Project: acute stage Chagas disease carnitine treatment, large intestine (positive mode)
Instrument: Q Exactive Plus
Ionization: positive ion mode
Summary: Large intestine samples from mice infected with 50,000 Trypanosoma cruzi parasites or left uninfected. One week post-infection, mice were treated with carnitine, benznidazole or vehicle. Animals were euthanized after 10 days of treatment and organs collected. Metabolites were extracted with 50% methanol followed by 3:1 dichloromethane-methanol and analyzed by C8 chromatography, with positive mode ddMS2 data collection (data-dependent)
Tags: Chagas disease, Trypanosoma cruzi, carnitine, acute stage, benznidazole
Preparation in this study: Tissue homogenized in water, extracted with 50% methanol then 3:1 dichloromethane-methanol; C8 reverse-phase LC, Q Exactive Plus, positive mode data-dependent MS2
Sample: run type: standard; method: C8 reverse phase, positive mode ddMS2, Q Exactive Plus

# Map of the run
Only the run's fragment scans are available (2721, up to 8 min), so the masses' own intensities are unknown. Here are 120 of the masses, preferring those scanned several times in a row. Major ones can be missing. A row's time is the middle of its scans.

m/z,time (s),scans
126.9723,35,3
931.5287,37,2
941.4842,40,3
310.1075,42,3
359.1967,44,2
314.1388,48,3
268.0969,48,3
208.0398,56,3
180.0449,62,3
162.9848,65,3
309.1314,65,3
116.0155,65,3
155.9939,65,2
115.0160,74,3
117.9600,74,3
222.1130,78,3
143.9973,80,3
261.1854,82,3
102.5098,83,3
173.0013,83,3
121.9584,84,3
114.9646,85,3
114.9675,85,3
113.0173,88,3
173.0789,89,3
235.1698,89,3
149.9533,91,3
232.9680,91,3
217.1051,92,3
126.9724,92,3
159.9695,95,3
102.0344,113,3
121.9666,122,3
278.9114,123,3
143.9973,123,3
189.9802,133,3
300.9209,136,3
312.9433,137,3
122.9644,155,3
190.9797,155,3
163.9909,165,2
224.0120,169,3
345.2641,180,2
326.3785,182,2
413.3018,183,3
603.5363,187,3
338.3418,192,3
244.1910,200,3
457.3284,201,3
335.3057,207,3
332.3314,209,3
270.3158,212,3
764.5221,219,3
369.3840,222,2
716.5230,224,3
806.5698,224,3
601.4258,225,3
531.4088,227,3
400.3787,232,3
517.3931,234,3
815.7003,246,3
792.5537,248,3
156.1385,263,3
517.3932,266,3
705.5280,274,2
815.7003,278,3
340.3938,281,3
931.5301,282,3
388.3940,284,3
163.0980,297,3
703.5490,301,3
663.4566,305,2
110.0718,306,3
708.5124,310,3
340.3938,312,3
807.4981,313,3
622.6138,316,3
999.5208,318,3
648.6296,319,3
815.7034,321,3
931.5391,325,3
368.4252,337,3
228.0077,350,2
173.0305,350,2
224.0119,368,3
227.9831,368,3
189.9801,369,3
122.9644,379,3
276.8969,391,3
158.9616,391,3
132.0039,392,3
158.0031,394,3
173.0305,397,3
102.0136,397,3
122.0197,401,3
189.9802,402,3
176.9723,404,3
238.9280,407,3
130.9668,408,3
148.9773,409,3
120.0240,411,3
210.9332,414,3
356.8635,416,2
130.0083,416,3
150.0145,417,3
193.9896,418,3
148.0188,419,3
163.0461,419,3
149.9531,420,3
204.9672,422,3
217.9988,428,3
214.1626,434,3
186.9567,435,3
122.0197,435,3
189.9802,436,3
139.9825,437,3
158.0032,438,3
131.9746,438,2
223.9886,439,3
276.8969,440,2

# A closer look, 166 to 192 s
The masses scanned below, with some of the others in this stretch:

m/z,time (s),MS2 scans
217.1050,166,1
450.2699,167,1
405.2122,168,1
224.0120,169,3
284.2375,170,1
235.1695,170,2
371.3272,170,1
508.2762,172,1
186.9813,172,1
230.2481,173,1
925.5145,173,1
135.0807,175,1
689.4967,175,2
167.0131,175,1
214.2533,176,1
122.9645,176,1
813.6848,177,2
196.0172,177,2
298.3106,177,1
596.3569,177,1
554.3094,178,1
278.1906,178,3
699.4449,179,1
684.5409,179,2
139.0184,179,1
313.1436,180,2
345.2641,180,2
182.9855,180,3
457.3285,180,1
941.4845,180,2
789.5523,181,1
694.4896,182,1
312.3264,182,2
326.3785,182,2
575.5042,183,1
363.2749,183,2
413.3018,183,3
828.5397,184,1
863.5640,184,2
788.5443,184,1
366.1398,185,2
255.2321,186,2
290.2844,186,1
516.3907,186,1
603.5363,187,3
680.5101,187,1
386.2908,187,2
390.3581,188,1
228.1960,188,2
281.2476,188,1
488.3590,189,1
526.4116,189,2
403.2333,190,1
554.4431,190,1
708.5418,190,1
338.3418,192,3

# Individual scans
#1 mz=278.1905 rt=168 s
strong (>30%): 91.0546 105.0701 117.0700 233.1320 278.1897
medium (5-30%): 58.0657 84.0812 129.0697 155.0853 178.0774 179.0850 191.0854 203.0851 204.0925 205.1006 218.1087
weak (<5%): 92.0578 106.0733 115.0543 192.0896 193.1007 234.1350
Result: Composition C20H24N+; not identified further. Class: Dibenzocycloheptenes.
Assigned peaks:
278.1897 = C20H24N+ (precursor)
233.1320 = C18H17+ (loss of C2H7N)
218.1087 = C17H14+•
193.1007 = C15H13+ (loss of C5H11N)
191.0854 = C15H11+ (loss of C5H13N)
179.0850 = C14H11+ (loss of C6H13N)
178.0774 = C14H10+•
155.0853 = C12H11+ (loss of C8H13N)
129.0697 = C10H9+ (loss of C10H15N)
117.0700 = C9H9+ (loss of C11H15N)
115.0543 = C9H7+ (loss of C11H17N)
105.0701 = C8H9+ (loss of C12H15N)
91.0546 = C7H7+ (loss of C13H17N)
84.0812 = C5H10N+ (loss of C15H14)
58.0657 = C3H8N+

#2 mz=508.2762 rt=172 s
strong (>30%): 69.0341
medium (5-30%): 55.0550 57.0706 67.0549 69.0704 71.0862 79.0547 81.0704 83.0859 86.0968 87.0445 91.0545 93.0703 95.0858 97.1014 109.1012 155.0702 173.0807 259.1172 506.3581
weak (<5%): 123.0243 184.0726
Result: Ion formula probably C23H42NO11+. The call may need more than this one scan.
Assigned peaks:
259.1172 = C12H19O6+
173.0807 = C8H13O4+
155.0702 = C8H11O3+
109.1012 = C8H13+
97.1014 = C7H13+
95.0858 = C7H11+
93.0703 = C7H9+
91.0545 = C7H7+
87.0445 = C4H7O2+
83.0859 = C6H11+
81.0704 = C6H9+
79.0547 = C6H7+
71.0862 = C5H11+
69.0704 = C5H9+
69.0341 = C4H5O+
67.0549 = C5H7+
57.0706 = C4H9+
55.0550 = C4H7+

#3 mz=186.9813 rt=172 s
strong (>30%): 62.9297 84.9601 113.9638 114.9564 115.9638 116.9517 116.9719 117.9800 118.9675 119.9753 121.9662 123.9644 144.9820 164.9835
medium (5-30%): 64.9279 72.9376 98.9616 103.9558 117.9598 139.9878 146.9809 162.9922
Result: Reads as inorganic or metal-containing ion.

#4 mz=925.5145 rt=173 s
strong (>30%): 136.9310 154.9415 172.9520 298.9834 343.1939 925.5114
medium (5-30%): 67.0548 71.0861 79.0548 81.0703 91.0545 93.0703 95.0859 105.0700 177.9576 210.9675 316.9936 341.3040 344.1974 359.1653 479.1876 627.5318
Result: Low-mass fragments fit 105.0700 C8H9+, 95.0859 C7H11+, 93.0703 C7H9+, 91.0545 C7H7+, 81.0703 C6H9+, 79.0548 C6H7+, 71.0861 C5H11+, 67.0548 C5H7+. No confident formula. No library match.

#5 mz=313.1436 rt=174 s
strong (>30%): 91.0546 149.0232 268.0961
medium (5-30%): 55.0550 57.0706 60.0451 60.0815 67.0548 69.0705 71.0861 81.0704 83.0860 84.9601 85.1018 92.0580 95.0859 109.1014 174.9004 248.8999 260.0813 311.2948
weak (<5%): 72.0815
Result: Tentatively Benzyl butyl phthalate, CCCCOC(=O)c1ccccc1C(=O)OCc1ccccc1 or a related isomer (C19H20O4, [M+H]+).
Possible structures for C19H20O4 [M+H]+ (probability):
0.34 Benzyl butyl phthalate, CCCCOC(=O)c1ccccc1C(=O)OCc1ccccc1
0.66 none of these
Assigned peaks:
149.0232 = C8H5O3+ (loss of C11H16O)
109.1014 = C8H13+
95.0859 = C7H11+
91.0546 = C7H7+
85.1018 = C6H13+
83.0860 = C6H11+
81.0704 = C6H9+
71.0861 = C5H11+
69.0705 = C5H9+
67.0548 = C5H7+
57.0706 = C4H9+
55.0550 = C4H7+

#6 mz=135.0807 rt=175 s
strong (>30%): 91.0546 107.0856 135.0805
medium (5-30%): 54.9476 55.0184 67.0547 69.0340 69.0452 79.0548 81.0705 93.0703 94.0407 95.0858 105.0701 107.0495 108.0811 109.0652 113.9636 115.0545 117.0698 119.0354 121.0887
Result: Composition C9H11O+; not identified further.
Assigned peaks:
135.0805 = C9H11O+ (precursor)
117.0698 = C9H9+ (loss of H2O)
109.0652 = C7H9O+ (loss of C2H2)
107.0856 = C8H11+ (loss of CO)
107.0495 = C7H7O+ (loss of C2H4)
105.0701 = C8H9+ (loss of CH2O)
93.0703 = C7H9+ (loss of C2H2O)
91.0546 = C7H7+ (loss of C2H4O)
81.0705 = C6H9+ (loss of C3H2O)
79.0548 = C6H7+ (loss of C3H4O)
69.0340 = C4H5O+ (loss of C5H6)
67.0547 = C5H7+ (loss of C4H4O)
55.0184 = C3H3O+ (loss of C6H8)

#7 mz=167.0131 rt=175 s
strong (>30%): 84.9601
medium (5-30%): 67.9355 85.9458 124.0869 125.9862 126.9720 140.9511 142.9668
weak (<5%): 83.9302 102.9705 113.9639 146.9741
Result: Reads as inorganic or metal-containing ion. A better scan would help confirm this.

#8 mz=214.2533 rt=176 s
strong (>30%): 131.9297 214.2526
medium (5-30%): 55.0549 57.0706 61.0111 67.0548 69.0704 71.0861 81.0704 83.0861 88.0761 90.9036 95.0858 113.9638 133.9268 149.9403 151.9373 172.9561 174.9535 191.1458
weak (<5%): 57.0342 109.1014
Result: Ion formula probably C14H32N+.

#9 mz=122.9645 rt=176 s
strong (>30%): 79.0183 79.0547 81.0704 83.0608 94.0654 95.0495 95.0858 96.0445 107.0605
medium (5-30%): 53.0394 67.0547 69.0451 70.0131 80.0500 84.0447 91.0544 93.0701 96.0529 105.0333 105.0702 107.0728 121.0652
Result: No confident formula. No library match.

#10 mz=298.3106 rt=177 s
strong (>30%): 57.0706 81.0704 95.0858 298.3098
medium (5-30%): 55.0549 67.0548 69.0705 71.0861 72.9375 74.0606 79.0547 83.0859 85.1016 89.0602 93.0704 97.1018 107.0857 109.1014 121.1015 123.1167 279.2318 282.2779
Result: Ion C19H40NO+, likely [M+H]+ of C19H39NO; structure open.
Assigned peaks:
298.3098 = C19H40NO+ (precursor)
123.1167 = C9H15+
121.1015 = C9H13+
109.1014 = C8H13+
107.0857 = C8H11+
97.1018 = C7H13+
95.0858 = C7H11+
93.0704 = C7H9+
85.1016 = C6H13+
83.0859 = C6H11+
81.0704 = C6H9+
79.0547 = C6H7+
74.0606 = C3H8NO+
71.0861 = C5H11+
69.0705 = C5H9+
67.0548 = C5H7+
57.0706 = C4H9+
55.0549 = C4H7+

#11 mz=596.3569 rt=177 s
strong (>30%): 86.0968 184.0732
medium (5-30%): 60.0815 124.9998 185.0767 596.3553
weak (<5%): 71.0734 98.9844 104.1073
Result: Likely the lipid PC 20:1;O2 (C28H54NO10P, [M+H]+).
Assigned peaks:
596.3553 = C28H55NO10P+ (precursor)
184.0732 = C5H15NO4P+
124.9998 = C2H6O4P+
86.0968 = C5H12N+
60.0815 = C3H10N+

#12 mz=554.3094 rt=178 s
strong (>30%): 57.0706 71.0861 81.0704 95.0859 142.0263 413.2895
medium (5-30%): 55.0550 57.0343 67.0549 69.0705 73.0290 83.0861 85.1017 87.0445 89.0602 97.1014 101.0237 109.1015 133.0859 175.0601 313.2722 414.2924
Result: Composition C25H49NO10P+; not identified further. Class: Glycerophospholipids.
Assigned peaks:
413.2895 = C23H41O6+ (loss of C2H8NO4P)
175.0601 = C7H11O5+
142.0263 = C2H9NO4P+
133.0859 = C6H13O3+
109.1015 = C8H13+
101.0237 = C4H5O3+
97.1014 = C7H13+
95.0859 = C7H11+
89.0602 = C4H9O2+
87.0445 = C4H7O2+
85.1017 = C6H13+
83.0861 = C6H11+
81.0704 = C6H9+
73.0290 = C3H5O2+
71.0861 = C5H11+
69.0705 = C5H9+
67.0549 = C5H7+
57.0706 = C4H9+
57.0343 = C3H5O+
55.0550 = C4H7+

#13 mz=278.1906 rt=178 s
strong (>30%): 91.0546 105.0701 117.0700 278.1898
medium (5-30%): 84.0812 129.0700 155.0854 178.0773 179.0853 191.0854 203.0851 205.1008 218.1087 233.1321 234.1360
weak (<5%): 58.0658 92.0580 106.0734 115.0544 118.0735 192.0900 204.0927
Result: Composition C20H24N+; not identified further. Class: Dibenzocycloheptenes.
Assigned peaks:
278.1898 = C20H24N+ (precursor)
233.1321 = C18H17+ (loss of C2H7N)
218.1087 = C17H14+•
205.1008 = C16H13+ (loss of C4H11N)
191.0854 = C15H11+ (loss of C5H13N)
179.0853 = C14H11+ (loss of C6H13N)
178.0773 = C14H10+•
155.0854 = C12H11+ (loss of C8H13N)
129.0700 = C10H9+ (loss of C10H15N)
117.0700 = C9H9+ (loss of C11H15N)
115.0544 = C9H7+ (loss of C11H17N)
105.0701 = C8H9+ (loss of C12H15N)
91.0546 = C7H7+ (loss of C13H17N)
84.0812 = C5H10N+ (loss of C15H14)
58.0658 = C3H8N+

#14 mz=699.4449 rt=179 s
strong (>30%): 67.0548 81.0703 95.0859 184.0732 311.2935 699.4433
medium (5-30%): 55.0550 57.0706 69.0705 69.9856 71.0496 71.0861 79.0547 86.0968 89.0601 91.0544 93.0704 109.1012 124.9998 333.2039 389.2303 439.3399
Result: Low-mass fragments fit 109.1012 C8H13+, 95.0859 C7H11+, 93.0704 C7H9+, 91.0544 C7H7+, 89.0601 C4H9O2+, 86.0968 C5H12N+, 81.0703 C6H9+, 79.0547 C6H7+, 71.0861 C5H11+, 71.0496 C4H7O+, 69.0705 C5H9+, 67.0548 C5H7+, 57.0706 C4H9+, 55.0550 C4H7+. No confident formula. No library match.

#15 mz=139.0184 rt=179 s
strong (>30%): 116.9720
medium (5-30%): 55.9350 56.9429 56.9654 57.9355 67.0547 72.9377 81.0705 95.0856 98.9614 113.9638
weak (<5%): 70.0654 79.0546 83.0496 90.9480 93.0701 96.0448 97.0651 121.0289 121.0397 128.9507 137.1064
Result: Reads as inorganic or metal-containing ion.

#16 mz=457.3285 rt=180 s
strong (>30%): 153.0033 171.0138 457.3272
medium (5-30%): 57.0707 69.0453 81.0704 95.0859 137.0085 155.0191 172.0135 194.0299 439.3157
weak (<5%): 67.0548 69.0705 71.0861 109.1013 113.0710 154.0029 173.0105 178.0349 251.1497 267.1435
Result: Low-mass fragments fit 95.0859 C7H11+, 81.0704 C6H9+, 71.0861 C5H11+, 69.0705 C5H9+, 69.0453 C3H5N2+, 67.0548 C5H7+, 57.0707 C4H9+. No confident formula. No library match.

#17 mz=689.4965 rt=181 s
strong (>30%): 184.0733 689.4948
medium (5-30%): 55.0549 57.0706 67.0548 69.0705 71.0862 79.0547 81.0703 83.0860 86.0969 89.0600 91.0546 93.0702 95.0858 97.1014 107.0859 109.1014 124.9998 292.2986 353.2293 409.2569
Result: Low-mass fragments fit 109.1014 C8H13+, 107.0859 C8H11+, 97.1014 C7H13+, 95.0858 C7H11+, 93.0702 C7H9+, 91.0546 C7H7+, 89.0600 C4H9O2+, 86.0969 C5H12N+, 83.0860 C6H11+, 81.0703 C6H9+, 79.0547 C6H7+, 71.0862 C5H11+, 69.0705 C5H9+, 67.0548 C5H7+, 57.0706 C4H9+, 55.0549 C4H7+. No confident formula. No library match.

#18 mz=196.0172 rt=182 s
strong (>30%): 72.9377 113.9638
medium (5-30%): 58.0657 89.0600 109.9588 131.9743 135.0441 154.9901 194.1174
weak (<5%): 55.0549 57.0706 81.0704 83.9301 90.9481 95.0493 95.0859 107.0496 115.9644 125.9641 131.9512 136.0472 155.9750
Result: Probably not a sample metabolite as such: iron adduct ion, FeC6H10N3O+.

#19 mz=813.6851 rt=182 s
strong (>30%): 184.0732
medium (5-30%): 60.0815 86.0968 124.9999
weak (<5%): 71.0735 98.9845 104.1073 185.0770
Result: [M+H]+ of SM 42:2;O2, C47H93N2O6P (rule-based lipid annotation).
Assigned peaks:
184.0732 = C5H15NO4P+
124.9999 = C2H6O4P+
86.0968 = C5H12N+
60.0815 = C3H10N+

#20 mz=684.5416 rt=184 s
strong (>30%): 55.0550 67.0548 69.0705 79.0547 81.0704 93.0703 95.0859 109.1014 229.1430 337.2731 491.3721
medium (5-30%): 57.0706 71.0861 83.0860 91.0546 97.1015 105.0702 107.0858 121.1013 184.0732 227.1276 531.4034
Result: Ion formula probably C39H74NO8+.
Assigned peaks:
337.2731 = C21H37O3+
229.1430 = C12H21O4+
227.1276 = C12H19O4+
121.1013 = C9H13+
109.1014 = C8H13+
107.0858 = C8H11+
105.0702 = C8H9+
97.1015 = C7H13+
95.0859 = C7H11+
93.0703 = C7H9+
91.0546 = C7H7+
83.0860 = C6H11+
81.0704 = C6H9+
79.0547 = C6H7+
71.0861 = C5H11+
69.0705 = C5H9+
67.0548 = C5H7+
57.0706 = C4H9+
55.0550 = C4H7+

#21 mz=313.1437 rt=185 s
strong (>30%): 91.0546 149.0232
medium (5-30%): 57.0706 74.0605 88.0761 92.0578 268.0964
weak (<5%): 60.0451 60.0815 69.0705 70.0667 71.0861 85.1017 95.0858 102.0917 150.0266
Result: Benzyl butyl phthalate, CCCCOC(=O)c1ccccc1C(=O)OCc1ccccc1 or a close isomer (C19H20O4, [M+H]+). Class: Benzene and substituted derivatives.
Assigned peaks:
149.0232 = C8H5O3+ (loss of C11H16O)
91.0546 = C7H7+
71.0861 = C5H11+
57.0706 = C4H9+

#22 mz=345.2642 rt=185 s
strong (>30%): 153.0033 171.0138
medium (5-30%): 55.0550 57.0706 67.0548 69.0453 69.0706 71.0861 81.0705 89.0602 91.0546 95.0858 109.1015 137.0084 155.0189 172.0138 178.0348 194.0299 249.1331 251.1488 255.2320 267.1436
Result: Low-mass fragments fit 109.1015 C8H13+, 95.0858 C7H11+, 91.0546 C7H7+, 89.0602 C4H9O2+, 81.0705 C6H9+, 71.0861 C5H11+, 69.0706 C5H9+, 69.0453 C3H5N2+, 67.0548 C5H7+, 57.0706 C4H9+, 55.0550 C4H7+. No confident formula. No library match.

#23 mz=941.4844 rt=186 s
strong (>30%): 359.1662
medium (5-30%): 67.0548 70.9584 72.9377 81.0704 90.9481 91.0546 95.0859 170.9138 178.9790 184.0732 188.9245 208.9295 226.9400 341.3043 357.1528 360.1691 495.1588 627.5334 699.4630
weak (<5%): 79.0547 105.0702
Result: Low-mass fragments fit 95.0859 C7H11+, 91.0546 C7H7+, 81.0704 C6H9+, 67.0548 C5H7+. No confident formula. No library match.

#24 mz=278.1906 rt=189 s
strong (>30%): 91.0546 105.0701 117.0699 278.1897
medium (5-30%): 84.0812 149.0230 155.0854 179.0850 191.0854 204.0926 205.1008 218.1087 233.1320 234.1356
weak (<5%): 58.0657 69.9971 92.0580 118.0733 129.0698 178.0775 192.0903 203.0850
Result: Composition C20H24N+; not identified further. Class: Dibenzocycloheptenes.
Assigned peaks:
278.1897 = C20H24N+ (precursor)
233.1320 = C18H17+ (loss of C2H7N)
218.1087 = C17H14+•
205.1008 = C16H13+ (loss of C4H11N)
191.0854 = C15H11+ (loss of C5H13N)
179.0850 = C14H11+ (loss of C6H13N)
155.0854 = C12H11+ (loss of C8H13N)
129.0698 = C10H9+ (loss of C10H15N)
117.0699 = C9H9+ (loss of C11H15N)
105.0701 = C8H9+ (loss of C12H15N)
91.0546 = C7H7+ (loss of C13H17N)
84.0812 = C5H10N+ (loss of C15H14)
58.0657 = C3H8N+

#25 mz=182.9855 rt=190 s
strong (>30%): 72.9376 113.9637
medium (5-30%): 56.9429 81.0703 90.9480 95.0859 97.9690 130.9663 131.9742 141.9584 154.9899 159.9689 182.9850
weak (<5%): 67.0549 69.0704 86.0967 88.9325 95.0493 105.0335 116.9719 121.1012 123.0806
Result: Reads as inorganic or metal-containing ion.

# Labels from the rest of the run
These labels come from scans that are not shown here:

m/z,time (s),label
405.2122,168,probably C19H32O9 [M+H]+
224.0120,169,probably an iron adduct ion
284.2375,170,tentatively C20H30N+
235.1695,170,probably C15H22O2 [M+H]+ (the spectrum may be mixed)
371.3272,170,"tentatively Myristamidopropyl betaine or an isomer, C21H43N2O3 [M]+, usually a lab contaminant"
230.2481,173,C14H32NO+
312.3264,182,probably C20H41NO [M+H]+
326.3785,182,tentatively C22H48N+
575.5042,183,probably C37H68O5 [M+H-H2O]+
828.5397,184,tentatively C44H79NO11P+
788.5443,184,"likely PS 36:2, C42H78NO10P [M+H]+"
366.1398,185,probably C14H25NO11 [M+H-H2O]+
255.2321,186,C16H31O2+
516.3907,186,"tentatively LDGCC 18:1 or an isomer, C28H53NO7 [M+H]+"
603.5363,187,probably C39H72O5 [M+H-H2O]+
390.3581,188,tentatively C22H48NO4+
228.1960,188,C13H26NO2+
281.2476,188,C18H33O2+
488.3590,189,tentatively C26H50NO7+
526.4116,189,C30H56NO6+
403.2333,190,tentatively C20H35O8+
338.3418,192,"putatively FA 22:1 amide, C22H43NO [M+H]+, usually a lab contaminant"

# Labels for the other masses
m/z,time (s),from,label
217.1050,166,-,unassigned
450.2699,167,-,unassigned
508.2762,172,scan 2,tentatively C23H42NO11+
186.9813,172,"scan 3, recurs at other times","probably an inorganic or metal-containing ion (perhaps background, or a peak's tail)"
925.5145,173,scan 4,unassigned
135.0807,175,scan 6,C9H11O+
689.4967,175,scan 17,unassigned
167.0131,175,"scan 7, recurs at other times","probably an inorganic or metal-containing ion (perhaps background, or a peak's tail)"
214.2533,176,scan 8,tentatively C14H32N+
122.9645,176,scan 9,unassigned
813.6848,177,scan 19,"SM 42:2;O2, C47H93N2O6P [M+H]+"
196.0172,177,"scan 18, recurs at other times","probably an iron adduct ion (perhaps background, or a peak's tail)"
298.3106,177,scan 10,probably C19H39NO [M+H]+
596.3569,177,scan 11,"likely PC 20:1;O2, C28H54NO10P [M+H]+"
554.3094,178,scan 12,C25H49NO10P+
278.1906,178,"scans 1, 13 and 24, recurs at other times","C20H24N+ (perhaps background, or a peak's tail)"
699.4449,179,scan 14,unassigned
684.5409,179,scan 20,tentatively C39H74NO8+
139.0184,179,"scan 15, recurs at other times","probably an inorganic or metal-containing ion (perhaps background, or a peak's tail)"
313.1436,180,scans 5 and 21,"Benzyl butyl phthalate or an isomer, C19H20O4 [M+H]+, usually a lab contaminant"
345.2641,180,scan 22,unassigned
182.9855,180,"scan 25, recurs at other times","probably an inorganic or metal-containing ion (perhaps background, or a peak's tail)"
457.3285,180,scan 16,unassigned
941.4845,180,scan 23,unassigned
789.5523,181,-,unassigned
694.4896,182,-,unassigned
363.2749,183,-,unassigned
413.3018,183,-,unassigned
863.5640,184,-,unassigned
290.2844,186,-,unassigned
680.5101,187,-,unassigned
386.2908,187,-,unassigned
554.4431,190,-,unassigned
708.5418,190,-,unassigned